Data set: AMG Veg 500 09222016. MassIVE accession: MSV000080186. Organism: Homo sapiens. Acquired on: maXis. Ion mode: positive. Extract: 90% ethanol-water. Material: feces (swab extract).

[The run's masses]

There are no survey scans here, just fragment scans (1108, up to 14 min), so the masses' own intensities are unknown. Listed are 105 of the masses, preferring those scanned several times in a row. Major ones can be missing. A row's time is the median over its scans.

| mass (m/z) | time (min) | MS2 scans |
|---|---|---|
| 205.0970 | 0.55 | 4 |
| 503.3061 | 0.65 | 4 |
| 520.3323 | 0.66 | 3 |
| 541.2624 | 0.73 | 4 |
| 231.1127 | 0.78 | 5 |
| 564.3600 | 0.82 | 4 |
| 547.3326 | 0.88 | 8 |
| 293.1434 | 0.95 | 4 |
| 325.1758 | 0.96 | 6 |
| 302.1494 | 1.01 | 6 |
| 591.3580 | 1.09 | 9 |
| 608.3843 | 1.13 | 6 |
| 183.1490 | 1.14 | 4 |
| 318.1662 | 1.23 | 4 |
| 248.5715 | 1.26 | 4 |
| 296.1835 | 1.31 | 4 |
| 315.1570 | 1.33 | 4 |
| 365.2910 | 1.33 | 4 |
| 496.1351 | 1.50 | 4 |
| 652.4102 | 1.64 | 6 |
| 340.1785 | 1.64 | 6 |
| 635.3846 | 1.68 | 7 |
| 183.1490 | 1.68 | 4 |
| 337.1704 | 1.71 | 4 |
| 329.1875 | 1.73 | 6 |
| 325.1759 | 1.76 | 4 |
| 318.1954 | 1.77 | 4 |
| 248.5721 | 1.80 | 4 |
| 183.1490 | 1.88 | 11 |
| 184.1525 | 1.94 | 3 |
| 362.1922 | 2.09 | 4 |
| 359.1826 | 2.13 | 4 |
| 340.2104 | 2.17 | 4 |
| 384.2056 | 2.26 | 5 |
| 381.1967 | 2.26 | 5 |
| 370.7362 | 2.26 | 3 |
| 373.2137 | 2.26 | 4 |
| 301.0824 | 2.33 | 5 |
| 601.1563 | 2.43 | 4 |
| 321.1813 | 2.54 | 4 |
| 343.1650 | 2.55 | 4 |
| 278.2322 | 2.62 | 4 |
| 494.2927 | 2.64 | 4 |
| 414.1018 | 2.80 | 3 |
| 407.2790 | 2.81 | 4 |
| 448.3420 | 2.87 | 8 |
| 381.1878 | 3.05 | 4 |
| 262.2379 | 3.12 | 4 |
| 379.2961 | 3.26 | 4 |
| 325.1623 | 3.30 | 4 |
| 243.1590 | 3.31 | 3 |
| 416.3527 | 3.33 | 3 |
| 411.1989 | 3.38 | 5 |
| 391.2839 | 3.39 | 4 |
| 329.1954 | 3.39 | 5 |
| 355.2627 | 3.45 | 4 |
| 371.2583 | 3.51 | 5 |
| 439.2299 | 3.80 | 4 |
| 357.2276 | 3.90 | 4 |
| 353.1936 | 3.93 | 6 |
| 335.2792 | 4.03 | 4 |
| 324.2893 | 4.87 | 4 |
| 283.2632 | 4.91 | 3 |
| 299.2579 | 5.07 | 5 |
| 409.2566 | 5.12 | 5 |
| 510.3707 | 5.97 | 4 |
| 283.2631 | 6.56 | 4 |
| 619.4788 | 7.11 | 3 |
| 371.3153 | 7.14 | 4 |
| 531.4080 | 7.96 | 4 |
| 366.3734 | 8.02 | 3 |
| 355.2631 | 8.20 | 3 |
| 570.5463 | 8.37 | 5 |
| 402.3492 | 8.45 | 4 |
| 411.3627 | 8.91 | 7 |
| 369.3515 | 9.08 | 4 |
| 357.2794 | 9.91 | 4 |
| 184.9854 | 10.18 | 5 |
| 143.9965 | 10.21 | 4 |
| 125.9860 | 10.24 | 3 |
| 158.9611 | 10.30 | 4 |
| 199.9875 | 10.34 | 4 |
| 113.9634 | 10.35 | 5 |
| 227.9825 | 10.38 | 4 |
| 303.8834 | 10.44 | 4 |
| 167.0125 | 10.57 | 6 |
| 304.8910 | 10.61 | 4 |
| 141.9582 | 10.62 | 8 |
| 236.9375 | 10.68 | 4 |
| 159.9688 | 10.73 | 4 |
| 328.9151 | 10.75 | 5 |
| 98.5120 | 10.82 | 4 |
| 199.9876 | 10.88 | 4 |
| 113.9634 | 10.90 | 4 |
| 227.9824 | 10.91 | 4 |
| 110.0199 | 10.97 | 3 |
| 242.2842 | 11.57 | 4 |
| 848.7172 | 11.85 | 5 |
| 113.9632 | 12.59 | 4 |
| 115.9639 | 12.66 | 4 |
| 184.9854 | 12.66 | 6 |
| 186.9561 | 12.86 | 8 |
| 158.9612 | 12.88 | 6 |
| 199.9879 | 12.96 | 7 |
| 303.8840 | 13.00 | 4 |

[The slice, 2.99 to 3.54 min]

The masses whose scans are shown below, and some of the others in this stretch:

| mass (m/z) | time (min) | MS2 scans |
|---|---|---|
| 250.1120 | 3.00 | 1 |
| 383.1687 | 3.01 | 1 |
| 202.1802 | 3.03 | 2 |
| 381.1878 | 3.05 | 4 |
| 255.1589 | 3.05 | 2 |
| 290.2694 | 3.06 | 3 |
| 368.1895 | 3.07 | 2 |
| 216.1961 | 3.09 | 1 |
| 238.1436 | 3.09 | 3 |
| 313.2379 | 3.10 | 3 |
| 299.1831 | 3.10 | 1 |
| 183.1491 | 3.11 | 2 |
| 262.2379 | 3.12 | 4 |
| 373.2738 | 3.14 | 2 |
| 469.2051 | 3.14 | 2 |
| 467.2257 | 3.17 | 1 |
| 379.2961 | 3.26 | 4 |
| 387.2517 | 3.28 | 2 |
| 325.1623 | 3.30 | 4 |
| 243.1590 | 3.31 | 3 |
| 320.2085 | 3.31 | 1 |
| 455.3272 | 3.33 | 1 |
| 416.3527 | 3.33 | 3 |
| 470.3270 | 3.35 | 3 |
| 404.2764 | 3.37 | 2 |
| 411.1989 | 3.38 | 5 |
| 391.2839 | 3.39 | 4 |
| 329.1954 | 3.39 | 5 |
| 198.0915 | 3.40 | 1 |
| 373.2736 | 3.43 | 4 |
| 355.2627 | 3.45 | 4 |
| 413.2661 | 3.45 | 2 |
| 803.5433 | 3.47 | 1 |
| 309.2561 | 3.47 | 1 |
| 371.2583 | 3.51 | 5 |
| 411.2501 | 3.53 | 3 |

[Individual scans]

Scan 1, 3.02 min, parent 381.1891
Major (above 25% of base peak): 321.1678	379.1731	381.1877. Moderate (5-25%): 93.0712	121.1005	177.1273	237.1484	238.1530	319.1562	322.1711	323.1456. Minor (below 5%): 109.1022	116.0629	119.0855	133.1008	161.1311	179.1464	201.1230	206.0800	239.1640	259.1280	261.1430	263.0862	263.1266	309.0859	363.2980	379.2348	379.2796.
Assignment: C18H30NaO7+; most likely C18H30O7 as [M+Na]+. No structure assigned.
Chance of each structure for C18H30O7 [M+Na]+:
  0.16 2-[6-(2,4-diacetyloxybutyl)-3-methyloxan-2-yl]ethyl acetate, CC(=O)OCCC(CC1CCC(C)C(CCOC(C)=O)O1)OC(C)=O
  0.84 not listed
Annotated peaks:
  119.0855 C9H11+
  121.1005 C9H13+
  133.1008 C10H13+
  177.1273 C12H17O+
  237.1484 C14H21O3+
  239.1640 C14H23O3+
  263.1266 C15H19O4+
  321.1678 C16H26NaO5+
  323.1456 C15H24NaO6+
  381.1877 precursor

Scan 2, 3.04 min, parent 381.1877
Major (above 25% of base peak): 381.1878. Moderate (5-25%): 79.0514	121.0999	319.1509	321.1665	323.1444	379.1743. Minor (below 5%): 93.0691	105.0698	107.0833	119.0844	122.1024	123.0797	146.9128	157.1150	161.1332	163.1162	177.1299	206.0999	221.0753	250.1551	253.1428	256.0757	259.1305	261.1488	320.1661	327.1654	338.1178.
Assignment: C18H30NaO7+; most likely C18H30O7 as [M+Na]+. No structure assigned.
Chance of each structure for C18H30O7 [M+Na]+:
  0.15 2-[6-(2,4-diacetyloxybutyl)-3-methyloxan-2-yl]ethyl acetate, CC(=O)OCCC(CC1CCC(C)C(CCOC(C)=O)O1)OC(C)=O
  0.85 not listed
Annotated peaks:
  93.0691 C7H9+
  105.0698 C8H9+
  119.0844 C9H11+
  123.0797 C8H11O+
  253.1428 C14H21O4+
  259.1305 C14H20NaO3+
  261.1488 C16H21O3+
  319.1509 C16H24NaO5+
  321.1665 C16H26NaO5+
  381.1878 precursor

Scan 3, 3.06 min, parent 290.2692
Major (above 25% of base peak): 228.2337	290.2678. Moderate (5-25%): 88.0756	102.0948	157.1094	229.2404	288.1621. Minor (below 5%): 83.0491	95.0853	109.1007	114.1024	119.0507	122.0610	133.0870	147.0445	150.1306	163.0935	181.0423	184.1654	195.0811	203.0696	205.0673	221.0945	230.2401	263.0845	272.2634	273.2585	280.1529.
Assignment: Ion formula C16H36NO3+; adduct and structure open. This scan alone may not settle the call.

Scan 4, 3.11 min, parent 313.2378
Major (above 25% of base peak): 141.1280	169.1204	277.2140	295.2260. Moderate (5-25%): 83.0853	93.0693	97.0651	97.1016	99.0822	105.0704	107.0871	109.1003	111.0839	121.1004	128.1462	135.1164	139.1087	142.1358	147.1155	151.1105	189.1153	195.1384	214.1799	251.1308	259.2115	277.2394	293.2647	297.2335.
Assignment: Best ion formula, uncertain: C18H33O4+.
Annotated peaks:
  83.0853 C6H11+
  93.0693 C7H9+
  97.0651 C6H9O+
  97.1016 C7H13+
  105.0704 C8H9+
  109.1003 C8H13+
  121.1004 C9H13+
  135.1164 C10H15+
  141.1280 C9H17O+
  151.1105 C10H15O+
  195.1384 C12H19O2+
  295.2260 C18H31O3+

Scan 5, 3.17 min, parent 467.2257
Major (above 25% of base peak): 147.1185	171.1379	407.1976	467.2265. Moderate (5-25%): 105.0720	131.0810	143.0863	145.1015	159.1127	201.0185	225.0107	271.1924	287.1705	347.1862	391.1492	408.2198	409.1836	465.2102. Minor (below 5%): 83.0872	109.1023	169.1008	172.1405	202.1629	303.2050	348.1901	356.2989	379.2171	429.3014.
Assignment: Best ion formula, uncertain: C22H36NaO9+. This scan alone may not settle the call.

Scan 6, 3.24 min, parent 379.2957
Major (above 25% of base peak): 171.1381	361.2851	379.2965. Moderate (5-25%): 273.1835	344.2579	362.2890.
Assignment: C22H39N2O3+; most likely C22H38N2O3 as [M+H]+. No structure assigned.
Annotated peaks:
  171.1381 C10H19O2+
  344.2579 C22H34NO2+
  361.2851 C22H37N2O2+
  379.2965 precursor

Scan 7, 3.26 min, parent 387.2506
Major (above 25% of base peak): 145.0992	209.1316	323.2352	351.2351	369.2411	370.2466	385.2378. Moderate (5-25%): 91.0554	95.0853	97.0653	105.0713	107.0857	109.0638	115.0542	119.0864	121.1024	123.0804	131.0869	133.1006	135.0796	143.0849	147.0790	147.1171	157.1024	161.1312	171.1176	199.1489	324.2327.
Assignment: Neutral losses: CH2O2 + H2O to 323.2352. Small ions: 147.1171 C11H15+, 143.0849 C11H11+, 133.1006 C10H13+, 123.0804 C8H11O+, 115.0542 C9H7+, 107.0857 C8H11+, 95.0853 C7H11+. Formula: undetermined. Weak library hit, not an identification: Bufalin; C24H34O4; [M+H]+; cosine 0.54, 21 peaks.

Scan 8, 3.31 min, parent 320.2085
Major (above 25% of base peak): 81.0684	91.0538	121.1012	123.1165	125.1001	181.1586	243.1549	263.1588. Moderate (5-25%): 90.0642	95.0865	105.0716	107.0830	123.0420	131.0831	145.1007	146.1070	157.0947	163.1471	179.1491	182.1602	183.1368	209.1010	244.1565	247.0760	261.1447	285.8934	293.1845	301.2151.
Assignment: Small ions: 145.1007 C11H13+, 123.1165 C9H15+, 121.1012 C9H13+, 91.0538 C7H7+. Possible markers: 91.0538 (benzyl or tropylium). Formula: undetermined. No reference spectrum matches.

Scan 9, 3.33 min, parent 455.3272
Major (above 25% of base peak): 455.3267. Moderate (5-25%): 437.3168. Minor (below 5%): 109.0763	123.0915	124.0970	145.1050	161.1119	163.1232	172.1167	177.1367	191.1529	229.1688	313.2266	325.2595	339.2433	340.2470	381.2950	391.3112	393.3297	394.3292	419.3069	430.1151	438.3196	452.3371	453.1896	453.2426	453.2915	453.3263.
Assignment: Neutral losses: H2O to 437.3168. Tentative formulas, best first: C28H43N2O3+, score 0.67. The first would be C28H42N2O3 as [M+H]+. Assuming C28H43N2O3+: fragments: 437.3168 C28H41N2O2+, 391.3112 C27H39N2+, 339.2433 C22H31N2O+, 313.2266 C20H29N2O+, 229.1688 C15H21N2+, 163.1232 C10H15N2+, 123.0915 C7H11N2+, 109.0763 C6H9N2+. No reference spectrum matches.

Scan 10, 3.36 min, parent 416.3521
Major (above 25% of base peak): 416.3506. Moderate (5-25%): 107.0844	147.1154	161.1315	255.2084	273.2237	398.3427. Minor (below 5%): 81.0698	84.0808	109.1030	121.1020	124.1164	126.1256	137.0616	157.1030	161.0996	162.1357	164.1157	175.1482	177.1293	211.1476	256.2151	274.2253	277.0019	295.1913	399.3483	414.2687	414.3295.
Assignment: [M+H]+ of C27H45NO2; best candidate, uncertain: Tomatidine, CC1CCC2(NC1)OC1CC3C4CCC5CC(O)CCC5(C)C4CCC3(C)C1C2C.

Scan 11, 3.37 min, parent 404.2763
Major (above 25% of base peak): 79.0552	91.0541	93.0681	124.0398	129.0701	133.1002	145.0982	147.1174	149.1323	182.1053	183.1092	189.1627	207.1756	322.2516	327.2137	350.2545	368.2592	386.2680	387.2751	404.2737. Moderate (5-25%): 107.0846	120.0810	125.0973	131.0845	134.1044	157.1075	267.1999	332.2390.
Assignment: Small ions: 157.1075 C6H13N4O+, 149.1323 C11H17+, 129.0701 C10H9+, 120.0810 C8H10N+, 91.0541 C7H7+. Possible markers: 120.0810 (phenylalanine immonium), 91.0541 (benzyl or tropylium). Formula: undetermined. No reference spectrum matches.

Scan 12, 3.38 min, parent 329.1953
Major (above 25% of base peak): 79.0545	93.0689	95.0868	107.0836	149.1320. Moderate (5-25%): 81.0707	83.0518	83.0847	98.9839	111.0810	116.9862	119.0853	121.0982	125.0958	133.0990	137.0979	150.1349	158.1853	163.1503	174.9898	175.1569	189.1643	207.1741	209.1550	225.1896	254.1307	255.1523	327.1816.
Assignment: C17H29O6+; most likely C17H28O6 as [M+H]+. No structure assigned. This scan alone may not settle the call.
Annotated peaks:
  79.0545 C6H7+
  81.0707 C6H9+
  83.0847 C6H11+
  93.0689 C7H9+
  111.0810 C7H11O+
  119.0853 C9H11+
  125.0958 C8H13O+
  149.1320 C11H17+
  189.1643 C14H21+
  207.1741 C14H23O+

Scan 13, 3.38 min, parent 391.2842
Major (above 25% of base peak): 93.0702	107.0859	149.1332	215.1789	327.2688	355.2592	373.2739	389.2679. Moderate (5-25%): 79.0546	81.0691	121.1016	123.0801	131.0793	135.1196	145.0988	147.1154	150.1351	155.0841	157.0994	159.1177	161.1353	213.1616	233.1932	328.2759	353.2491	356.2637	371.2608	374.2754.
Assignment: Ion formula C24H39O4+; adduct and structure open.
Annotated peaks:
  79.0546 C6H7+
  81.0691 C6H9+
  93.0702 C7H9+
  107.0859 C8H11+
  121.1016 C9H13+
  123.0801 C8H11O+
  149.1332 C11H17+
  215.1789 C16H23+
  327.2688 C23H35O+
  328.2759 C23H36O+•
  373.2739 C24H37O3+

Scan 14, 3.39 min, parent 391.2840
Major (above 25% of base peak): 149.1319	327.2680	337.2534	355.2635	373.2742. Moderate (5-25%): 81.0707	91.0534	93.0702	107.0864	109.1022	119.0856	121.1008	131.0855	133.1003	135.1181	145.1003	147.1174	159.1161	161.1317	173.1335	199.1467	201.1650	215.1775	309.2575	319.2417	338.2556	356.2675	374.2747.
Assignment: C24H39O4+; most likely C24H38O4 as [M+H]+. No structure assigned. Likely class: Steroids and steroid derivatives.
Chance of each structure for C24H38O4 [M+H]+:
  0.21 12-Ketolithocholic acid, CC(CCC(=O)O)C1CCC2C3CCC4CC(O)CCC4(C)C3CC(=O)C12C
  0.06 3beta-Hydroxy-11-oxo-5beta-cholan-24-oic Acid, CC(CCC(=O)O)C1CCC2C3CCC4CC(O)CCC4(C)C3C(=O)CC12C
  0.06 3a,7k-chenodeoxy-cholic-acid, CC(CCC(=O)O)C1CCC2C3C(=O)CC4CC(O)CCC4(C)C3CCC12C
  0.03 7beta-Hydroxy-12-oxo-5beta-cholan-24-oic Acid, CC(CCC(=O)O)C1CCC2C3C(O)CC4CCCCC4(C)C3CC(=O)C12C
  0.64 not listed
Annotated peaks:
  91.0534 C7H7+
  93.0702 C7H9+
  119.0856 C9H11+
  121.1008 C9H13+
  131.0855 C10H11+
  133.1003 C10H13+
  145.1003 C11H13+
  147.1174 C11H15+
  149.1319 C11H17+
  159.1161 C12H15+
  161.1317 C12H17+
  199.1467 C15H19+
  309.2575 C23H33+
  319.2417 C24H31+
  327.2680 C23H35O+
  355.2635 C24H35O2+
  373.2742 C24H37O3+

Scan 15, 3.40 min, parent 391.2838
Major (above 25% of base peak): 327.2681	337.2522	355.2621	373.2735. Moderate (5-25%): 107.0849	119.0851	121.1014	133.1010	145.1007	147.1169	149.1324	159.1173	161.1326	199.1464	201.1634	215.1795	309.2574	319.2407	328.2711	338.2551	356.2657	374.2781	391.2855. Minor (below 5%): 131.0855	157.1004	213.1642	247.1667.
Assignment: Ion formula C24H39O4+; adduct and structure open.
Annotated peaks:
  107.0849 C8H11+
  119.0851 C9H11+
  121.1014 C9H13+
  131.0855 C10H11+
  133.1010 C10H13+
  145.1007 C11H13+
  147.1169 C11H15+
  149.1324 C11H17+
  157.1004 C12H13+
  159.1173 C12H15+
  161.1326 C12H17+
  201.1634 C15H21+
  213.1642 C16H21+
  215.1795 C16H23+
  309.2574 C23H33+
  319.2407 C24H31+
  327.2681 C23H35O+
  337.2522 C24H33O+
  355.2621 C24H35O2+
  373.2735 C24H37O3+
  391.2855 precursor

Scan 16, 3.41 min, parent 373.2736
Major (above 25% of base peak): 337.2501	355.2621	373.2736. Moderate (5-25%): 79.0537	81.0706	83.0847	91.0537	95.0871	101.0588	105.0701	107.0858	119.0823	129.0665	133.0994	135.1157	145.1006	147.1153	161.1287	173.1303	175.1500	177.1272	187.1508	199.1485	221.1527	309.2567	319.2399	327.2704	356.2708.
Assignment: Appears at about the same time as scan 14, and the two masses fit one molecule, C24H38O4, as [M+H]+ there and [M+H-H2O]+ here. That would make the ion C24H37O3+.
Annotated peaks:
  79.0537 C6H7+
  81.0706 C6H9+
  83.0847 C6H11+
  91.0537 C7H7+
  101.0588 C5H9O2+
  105.0701 C8H9+
  107.0858 C8H11+
  135.1157 C10H15+
  145.1006 C11H13+
  177.1272 C12H17O+
  199.1485 C15H19+
  221.1527 C14H21O2+
  309.2567 C23H33+
  355.2621 C24H35O2+
  356.2708 C24H36O2+•
  373.2736 precursor

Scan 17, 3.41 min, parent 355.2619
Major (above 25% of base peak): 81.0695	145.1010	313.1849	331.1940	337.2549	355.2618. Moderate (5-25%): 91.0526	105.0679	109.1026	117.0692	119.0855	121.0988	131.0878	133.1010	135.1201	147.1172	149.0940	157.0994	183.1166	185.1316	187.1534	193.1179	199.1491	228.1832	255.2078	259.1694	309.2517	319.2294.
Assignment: Best ion formula, uncertain: C24H35O2+.

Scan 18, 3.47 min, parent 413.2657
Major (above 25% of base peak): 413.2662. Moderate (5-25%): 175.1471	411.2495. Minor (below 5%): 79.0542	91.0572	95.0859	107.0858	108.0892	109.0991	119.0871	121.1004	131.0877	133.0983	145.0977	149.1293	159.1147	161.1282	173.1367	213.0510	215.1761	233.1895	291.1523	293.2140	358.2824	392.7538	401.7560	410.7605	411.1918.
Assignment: Comes out with scan 14, and the two masses fit one molecule, C24H38O4, as [M+H]+ there and [M+Na]+ here. That would make the ion C24H38NaO4+.

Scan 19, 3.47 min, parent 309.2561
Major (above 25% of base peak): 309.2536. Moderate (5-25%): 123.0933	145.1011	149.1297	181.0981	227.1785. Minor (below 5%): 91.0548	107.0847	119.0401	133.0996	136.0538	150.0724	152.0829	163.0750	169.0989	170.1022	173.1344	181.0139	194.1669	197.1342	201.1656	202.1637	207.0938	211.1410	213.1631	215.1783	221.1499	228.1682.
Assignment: Small ions: 145.1011 C11H13+. Formula: undetermined. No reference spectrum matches.

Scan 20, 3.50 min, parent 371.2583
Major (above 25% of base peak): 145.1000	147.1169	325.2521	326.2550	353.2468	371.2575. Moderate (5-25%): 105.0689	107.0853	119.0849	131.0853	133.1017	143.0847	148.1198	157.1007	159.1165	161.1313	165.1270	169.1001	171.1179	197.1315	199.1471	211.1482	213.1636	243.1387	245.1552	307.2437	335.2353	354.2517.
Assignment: Ion formula C24H35O3+; adduct and structure open.
Chance of each structure for C24H34O3 [M+H]+:
  0.10 CC(CCC(=O)O)C1CCC2C3C=CC4C=CCCC4(C)C3CC(=O)C12C (in silico)
  0.04 3-Oxo-5beta-chola-8(14),11-dien-24-oic Acid, CC(CCC(=O)O)C1CCC2=C3CCC4CC(=O)CCC4(C)C3C=CC21C
  0.86 not listed
Annotated peaks:
  105.0689 C8H9+
  107.0853 C8H11+
  119.0849 C9H11+
  131.0853 C10H11+
  133.1017 C10H13+
  143.0847 C11H11+
  145.1000 C11H13+
  147.1169 C11H15+
  157.1007 C12H13+
  159.1165 C12H15+
  161.1313 C12H17+
  165.1270 C11H17O+
  169.1001 C13H13+
  197.1315 C15H17+
  199.1471 C15H19+
  211.1482 C16H19+
  213.1636 C16H21+
  325.2521 C23H33O+
  335.2353 C24H31O+
  353.2468 C24H33O2+
  371.2575 precursor

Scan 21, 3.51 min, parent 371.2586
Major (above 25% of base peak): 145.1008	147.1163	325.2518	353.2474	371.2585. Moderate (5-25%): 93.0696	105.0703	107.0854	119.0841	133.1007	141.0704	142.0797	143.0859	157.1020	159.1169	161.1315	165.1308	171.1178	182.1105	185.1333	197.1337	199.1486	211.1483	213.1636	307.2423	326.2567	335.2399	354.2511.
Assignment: Ion formula C24H35O3+; adduct and structure open.
Annotated peaks:
  93.0696 C7H9+
  105.0703 C8H9+
  107.0854 C8H11+
  133.1007 C10H13+
  141.0704 C11H9+
  143.0859 C11H11+
  145.1008 C11H13+
  147.1163 C11H15+
  159.1169 C12H15+
  161.1315 C12H17+
  199.1486 C15H19+
  211.1483 C16H19+
  213.1636 C16H21+
  307.2423 C23H31+
  325.2518 C23H33O+
  353.2474 C24H33O2+
  371.2585 precursor

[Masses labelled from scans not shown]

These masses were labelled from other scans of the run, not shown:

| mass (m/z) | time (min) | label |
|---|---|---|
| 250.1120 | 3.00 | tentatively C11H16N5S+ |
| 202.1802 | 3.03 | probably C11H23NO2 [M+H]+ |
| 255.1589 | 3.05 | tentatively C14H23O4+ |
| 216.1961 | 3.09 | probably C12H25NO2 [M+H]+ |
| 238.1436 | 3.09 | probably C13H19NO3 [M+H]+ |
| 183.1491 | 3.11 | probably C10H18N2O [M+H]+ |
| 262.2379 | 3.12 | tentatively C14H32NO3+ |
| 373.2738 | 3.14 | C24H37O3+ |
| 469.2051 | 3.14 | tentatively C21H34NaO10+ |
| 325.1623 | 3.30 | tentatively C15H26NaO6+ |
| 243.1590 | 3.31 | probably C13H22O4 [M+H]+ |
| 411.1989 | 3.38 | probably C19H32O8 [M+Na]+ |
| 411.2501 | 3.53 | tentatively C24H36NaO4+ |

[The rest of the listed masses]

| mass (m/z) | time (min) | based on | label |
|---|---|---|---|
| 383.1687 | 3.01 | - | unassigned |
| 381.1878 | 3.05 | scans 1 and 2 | probably C18H30O7 [M+Na]+ |
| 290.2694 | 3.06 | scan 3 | probably C16H36NO3+ |
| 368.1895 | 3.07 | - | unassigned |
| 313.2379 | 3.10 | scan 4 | tentatively C18H33O4+ |
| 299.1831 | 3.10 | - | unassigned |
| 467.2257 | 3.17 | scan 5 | tentatively C22H36NaO9+ |
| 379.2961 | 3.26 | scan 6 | probably C22H38N2O3 [M+H]+ |
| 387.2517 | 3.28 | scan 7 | unassigned |
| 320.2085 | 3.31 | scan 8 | unassigned |
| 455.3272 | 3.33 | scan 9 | unassigned |
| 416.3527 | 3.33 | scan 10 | tentatively Tomatidine, C27H45NO2 [M+H]+ |
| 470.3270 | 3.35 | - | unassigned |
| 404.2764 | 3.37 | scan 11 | unassigned |
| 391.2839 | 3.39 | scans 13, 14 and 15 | probably C24H38O4 [M+H]+ |
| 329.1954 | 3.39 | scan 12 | probably C17H28O6 [M+H]+ |
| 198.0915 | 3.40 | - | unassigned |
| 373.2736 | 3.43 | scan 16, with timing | probably [M+H-H2O]+ of the molecule that gives 391.2839 (C24H38O4) |
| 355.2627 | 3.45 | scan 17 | tentatively C24H35O2+ |
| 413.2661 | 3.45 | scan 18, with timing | probably [M+Na]+ of the molecule that gives 391.2839 (C24H38O4) |
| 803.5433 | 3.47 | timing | probably [2M+Na]+ of the molecule that gives 391.2839 (C24H38O4) |
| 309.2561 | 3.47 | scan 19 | unassigned |
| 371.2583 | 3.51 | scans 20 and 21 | C24H35O3+ |

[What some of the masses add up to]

- At 3.39 min, 4 masses probably come from one molecule, C24H38O4: 391.2839 [M+H]+, 413.2661 [M+Na]+, 373.2736 [M+H-H2O]+ and 803.5433 [2M+Na]+.